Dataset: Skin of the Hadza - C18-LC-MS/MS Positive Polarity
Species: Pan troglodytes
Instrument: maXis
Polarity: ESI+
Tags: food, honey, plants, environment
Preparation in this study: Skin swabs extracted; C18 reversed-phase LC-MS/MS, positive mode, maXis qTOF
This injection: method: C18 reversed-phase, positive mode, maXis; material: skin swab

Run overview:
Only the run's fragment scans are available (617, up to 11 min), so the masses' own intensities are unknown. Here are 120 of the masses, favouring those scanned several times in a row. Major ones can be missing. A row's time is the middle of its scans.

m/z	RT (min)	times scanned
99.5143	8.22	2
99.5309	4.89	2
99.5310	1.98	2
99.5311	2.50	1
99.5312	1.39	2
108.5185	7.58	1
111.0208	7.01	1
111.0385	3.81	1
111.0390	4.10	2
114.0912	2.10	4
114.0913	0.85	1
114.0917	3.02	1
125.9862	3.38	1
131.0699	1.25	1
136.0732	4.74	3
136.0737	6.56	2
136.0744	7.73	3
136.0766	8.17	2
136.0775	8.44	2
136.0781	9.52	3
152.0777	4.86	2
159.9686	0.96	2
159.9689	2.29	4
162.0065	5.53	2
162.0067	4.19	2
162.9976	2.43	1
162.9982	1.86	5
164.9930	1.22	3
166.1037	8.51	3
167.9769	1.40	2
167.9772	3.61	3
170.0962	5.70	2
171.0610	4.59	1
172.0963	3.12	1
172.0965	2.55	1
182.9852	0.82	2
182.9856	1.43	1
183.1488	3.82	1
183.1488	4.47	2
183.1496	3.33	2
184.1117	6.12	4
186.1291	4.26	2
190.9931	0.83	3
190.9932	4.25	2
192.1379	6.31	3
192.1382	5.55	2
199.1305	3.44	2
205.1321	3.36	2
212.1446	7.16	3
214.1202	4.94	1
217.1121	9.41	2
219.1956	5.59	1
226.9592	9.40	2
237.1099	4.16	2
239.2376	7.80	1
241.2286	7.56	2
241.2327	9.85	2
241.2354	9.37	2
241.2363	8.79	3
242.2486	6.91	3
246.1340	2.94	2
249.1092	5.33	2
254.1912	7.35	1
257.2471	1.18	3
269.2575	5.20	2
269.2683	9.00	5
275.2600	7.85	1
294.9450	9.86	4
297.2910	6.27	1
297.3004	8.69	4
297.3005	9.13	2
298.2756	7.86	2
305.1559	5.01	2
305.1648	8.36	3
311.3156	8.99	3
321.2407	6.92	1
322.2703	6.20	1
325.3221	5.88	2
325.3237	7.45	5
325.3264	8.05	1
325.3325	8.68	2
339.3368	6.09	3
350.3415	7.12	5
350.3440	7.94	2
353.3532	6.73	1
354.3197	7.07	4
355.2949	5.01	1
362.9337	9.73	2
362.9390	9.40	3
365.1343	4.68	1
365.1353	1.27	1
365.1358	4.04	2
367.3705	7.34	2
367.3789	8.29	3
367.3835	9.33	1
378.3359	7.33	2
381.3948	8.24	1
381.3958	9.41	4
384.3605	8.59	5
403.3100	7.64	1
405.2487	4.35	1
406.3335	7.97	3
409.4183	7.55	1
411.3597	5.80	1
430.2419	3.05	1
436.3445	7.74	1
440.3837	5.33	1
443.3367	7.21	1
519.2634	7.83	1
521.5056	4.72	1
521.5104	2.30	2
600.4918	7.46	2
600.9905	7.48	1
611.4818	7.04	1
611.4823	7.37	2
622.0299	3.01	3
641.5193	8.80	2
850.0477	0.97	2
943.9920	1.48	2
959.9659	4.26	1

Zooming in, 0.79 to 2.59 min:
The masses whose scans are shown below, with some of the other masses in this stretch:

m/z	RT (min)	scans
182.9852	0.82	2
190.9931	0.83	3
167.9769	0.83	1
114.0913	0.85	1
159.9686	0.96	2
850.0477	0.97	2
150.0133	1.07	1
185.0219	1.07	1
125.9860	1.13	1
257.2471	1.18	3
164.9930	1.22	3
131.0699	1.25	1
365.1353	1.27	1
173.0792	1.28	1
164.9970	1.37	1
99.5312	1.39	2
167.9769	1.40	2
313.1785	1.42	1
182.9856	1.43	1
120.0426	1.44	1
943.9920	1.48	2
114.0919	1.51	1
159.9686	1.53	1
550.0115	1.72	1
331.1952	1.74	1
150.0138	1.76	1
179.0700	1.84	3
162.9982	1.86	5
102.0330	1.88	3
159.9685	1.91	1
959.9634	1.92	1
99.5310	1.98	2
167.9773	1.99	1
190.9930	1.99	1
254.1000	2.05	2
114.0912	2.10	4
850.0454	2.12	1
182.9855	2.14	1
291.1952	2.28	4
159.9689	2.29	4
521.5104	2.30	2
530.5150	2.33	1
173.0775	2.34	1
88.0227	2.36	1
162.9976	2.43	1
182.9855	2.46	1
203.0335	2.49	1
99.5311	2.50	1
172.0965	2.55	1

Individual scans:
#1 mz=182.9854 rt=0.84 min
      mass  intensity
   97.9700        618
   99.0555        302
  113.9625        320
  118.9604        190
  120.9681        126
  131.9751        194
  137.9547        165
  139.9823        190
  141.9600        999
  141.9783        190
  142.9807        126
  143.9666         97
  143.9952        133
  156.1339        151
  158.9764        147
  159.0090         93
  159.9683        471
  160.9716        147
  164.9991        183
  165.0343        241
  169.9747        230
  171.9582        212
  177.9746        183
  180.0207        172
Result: Likely inorganic or metal-containing ion. This scan alone may not settle the call.

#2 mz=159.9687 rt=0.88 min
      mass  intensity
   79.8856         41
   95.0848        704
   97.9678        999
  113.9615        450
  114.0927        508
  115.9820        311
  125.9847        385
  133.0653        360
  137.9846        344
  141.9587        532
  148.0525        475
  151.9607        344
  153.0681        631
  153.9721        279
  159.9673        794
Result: Likely inorganic or metal-containing ion. This scan alone may not settle the call.

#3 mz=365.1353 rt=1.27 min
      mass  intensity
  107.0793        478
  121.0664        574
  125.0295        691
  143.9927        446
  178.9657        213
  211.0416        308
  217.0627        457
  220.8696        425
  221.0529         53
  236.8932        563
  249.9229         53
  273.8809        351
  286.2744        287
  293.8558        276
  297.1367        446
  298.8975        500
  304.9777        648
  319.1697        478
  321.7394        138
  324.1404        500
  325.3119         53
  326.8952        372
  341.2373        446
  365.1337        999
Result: Ion formula probably C20H22NaO5+. This ion alone may not settle the call. Much of the strong signal is not assigned to this ion.

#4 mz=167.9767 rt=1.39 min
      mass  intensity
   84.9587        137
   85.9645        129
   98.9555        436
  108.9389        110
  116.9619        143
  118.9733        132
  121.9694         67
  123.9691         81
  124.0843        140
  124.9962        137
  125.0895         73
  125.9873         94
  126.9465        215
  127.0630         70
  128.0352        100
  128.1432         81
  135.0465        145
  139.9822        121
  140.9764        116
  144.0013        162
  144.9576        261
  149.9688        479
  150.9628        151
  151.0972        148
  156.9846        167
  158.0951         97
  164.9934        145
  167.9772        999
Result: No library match. Formula: undetermined. Precursor loses CO to 139.9822.

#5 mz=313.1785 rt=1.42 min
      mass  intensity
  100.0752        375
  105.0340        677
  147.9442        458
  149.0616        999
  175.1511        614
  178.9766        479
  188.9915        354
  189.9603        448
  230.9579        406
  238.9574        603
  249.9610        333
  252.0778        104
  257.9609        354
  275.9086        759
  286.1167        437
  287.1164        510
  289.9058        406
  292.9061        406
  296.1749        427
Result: Ion formula probably C18H26NaO3+. This ion alone may not settle the call. Much of the strong signal is not assigned to this ion.

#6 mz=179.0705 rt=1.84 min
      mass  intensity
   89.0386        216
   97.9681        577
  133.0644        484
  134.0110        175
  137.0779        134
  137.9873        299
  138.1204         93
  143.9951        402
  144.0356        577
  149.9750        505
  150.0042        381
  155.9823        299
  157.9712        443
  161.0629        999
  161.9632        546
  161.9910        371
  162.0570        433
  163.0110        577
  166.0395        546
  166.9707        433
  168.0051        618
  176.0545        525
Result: Assigned ions: 133.0644 C9H9O+, 89.0386 C7H5+. C10H11O3+; most likely C10H10O3 as [M+H]+. No structure assigned. Much of the strong signal is not assigned to this ion.

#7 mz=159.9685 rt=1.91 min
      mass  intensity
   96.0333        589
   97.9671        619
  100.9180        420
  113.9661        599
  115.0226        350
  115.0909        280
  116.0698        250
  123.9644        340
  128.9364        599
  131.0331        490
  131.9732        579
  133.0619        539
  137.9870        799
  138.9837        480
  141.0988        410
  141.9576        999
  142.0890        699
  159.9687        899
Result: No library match. Formula: undetermined. Precursor loses H2O to 141.9576, CO to 131.9732.

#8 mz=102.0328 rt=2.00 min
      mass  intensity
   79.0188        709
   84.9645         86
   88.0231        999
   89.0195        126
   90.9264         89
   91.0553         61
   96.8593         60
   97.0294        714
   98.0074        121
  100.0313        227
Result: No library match. Formula: undetermined.

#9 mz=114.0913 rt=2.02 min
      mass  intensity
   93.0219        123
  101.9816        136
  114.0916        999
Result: Composition C6H12NO+; not identified further. This scan alone may not settle the call.

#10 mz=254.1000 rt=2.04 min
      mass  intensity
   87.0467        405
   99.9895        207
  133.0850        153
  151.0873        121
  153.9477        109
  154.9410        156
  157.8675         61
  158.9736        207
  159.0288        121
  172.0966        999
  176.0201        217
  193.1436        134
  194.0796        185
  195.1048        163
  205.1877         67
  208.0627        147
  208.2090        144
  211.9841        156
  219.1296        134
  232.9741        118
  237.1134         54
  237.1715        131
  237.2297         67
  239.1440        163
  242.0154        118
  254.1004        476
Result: Ion formula probably C10H17NNaO5+. This ion alone may not settle the call. Much of the strong signal is not assigned to this ion.

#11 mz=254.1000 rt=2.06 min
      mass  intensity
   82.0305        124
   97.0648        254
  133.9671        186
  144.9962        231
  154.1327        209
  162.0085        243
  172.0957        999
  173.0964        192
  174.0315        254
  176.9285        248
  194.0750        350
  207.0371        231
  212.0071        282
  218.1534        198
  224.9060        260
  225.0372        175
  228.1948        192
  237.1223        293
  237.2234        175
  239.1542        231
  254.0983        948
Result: Ion formula probably C10H17NNaO5+. This ion alone may not settle the call. Much of the strong signal is not assigned to this ion.

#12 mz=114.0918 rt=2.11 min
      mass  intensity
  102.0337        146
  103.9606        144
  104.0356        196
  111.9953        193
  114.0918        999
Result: Ion formula probably C6H12NO+.

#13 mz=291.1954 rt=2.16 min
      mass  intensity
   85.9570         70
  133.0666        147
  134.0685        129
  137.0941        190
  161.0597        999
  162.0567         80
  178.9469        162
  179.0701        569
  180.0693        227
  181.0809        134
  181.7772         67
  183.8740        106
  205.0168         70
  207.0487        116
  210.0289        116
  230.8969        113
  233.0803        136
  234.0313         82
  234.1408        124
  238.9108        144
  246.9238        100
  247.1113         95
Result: [M+H]+ of C18H26O3; a weak lead is Octinoxate, CCCCC(CC)COC(=O)C=Cc1ccc(OC)cc1 or something close to it.

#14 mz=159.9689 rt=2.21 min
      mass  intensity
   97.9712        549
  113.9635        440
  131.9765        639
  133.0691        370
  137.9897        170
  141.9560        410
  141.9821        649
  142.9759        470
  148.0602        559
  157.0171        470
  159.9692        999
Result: Likely inorganic or metal-containing ion. This scan alone may not settle the call.

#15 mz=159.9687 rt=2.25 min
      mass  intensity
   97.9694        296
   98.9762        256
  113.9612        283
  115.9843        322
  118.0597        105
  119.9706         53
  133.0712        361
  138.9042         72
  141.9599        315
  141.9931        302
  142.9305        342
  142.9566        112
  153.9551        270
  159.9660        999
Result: Likely inorganic or metal-containing ion. This scan alone may not settle the call.

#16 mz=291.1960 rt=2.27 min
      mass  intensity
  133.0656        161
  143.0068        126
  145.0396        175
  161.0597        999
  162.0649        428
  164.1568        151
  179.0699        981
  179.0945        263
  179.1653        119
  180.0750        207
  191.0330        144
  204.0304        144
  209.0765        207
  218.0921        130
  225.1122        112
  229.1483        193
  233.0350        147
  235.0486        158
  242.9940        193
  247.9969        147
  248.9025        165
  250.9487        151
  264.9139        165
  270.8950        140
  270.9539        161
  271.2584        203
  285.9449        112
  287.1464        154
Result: [M+H]+ of C18H26O3; a weak lead is Octinoxate, CCCCC(CC)COC(=O)C=Cc1ccc(OC)cc1 or something close to it. Much of the strong signal is not assigned to this ion.

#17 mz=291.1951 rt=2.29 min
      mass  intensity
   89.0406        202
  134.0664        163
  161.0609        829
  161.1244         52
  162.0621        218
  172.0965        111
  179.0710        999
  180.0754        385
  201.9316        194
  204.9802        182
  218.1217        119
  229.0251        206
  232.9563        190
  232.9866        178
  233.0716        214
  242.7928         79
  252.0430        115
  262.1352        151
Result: Likely Octinoxate, CCCCC(CC)COC(=O)C=Cc1ccc(OC)cc1 or a close isomer (C18H26O3, [M+H]+). Much of the strong signal is not assigned to this ion.

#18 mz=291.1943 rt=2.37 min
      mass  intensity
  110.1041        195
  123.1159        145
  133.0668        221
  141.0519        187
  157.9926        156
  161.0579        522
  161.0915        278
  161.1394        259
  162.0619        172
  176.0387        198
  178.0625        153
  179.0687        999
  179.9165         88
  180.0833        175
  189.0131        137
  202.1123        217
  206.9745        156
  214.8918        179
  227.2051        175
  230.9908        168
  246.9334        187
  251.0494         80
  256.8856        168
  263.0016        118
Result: Composition C18H27O3+; not identified further. This scan alone may not settle the call. Much of the strong signal is not assigned to this ion.

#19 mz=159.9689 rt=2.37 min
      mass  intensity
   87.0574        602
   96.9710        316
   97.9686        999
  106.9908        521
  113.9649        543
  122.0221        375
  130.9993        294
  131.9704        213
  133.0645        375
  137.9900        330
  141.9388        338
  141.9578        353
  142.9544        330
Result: Likely inorganic or metal-containing ion. This scan alone may not settle the call.

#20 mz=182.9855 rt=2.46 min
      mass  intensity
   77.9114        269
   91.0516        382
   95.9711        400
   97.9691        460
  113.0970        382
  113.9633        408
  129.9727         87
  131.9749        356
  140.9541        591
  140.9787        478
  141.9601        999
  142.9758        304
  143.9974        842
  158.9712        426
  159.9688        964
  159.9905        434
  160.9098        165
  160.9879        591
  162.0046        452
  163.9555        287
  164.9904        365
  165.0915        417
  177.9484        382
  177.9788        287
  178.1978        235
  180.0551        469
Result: Likely inorganic or metal-containing ion. This scan alone may not settle the call.

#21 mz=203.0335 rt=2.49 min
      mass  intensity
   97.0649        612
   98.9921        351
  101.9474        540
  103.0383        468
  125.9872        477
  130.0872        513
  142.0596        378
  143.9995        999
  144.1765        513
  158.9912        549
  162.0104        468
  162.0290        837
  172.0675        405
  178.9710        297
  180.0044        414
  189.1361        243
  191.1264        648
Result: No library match. Formula: undetermined.

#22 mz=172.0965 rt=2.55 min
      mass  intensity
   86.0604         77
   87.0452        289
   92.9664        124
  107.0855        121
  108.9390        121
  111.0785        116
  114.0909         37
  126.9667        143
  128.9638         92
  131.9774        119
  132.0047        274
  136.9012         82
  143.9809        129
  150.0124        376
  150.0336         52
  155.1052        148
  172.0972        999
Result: Ion formula probably C8H14NO3+. This scan alone may not settle the call.

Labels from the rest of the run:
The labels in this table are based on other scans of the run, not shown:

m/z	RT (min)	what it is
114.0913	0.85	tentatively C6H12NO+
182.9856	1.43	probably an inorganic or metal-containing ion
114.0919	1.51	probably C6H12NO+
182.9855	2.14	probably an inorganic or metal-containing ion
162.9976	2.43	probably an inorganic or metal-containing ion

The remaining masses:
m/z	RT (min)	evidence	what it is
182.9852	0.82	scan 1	probably an inorganic or metal-containing ion
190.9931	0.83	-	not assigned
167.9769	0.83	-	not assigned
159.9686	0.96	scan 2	probably an inorganic or metal-containing ion
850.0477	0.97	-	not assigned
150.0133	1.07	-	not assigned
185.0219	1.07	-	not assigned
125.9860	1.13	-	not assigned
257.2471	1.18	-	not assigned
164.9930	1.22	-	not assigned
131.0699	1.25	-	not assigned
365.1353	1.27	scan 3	tentatively C20H22NaO5+ (the spectrum may be mixed)
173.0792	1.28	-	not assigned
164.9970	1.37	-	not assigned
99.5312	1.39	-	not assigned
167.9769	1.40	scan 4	not assigned
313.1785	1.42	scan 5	tentatively C18H26NaO3+ (the spectrum may be mixed)
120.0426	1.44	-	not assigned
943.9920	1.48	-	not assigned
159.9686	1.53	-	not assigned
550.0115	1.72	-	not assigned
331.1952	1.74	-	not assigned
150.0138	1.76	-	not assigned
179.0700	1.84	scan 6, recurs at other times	probably C10H10O3 [M+H]+ (the spectrum may be mixed) (perhaps background, or a peak's tail)
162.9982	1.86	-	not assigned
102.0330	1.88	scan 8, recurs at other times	not assigned (perhaps background, or a peak's tail)
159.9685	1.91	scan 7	not assigned
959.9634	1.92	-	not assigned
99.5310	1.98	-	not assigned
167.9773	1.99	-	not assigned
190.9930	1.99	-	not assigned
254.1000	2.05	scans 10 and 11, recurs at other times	tentatively C10H17NNaO5+ (the spectrum may be mixed) (perhaps background, or a peak's tail)
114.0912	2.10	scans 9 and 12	probably C6H12NO+
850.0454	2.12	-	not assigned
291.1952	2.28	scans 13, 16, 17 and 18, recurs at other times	likely Octinoxate or an isomer, C18H26O3 [M+H]+ (the spectrum may be mixed), usually a lab contaminant (perhaps background, or a peak's tail)
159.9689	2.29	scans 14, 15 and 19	probably an inorganic or metal-containing ion
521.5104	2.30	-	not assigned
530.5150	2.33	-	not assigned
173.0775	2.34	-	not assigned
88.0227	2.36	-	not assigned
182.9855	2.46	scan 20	probably an inorganic or metal-containing ion
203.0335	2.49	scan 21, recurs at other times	not assigned (perhaps background, or a peak's tail)
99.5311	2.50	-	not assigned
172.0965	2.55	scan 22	tentatively C8H14NO3+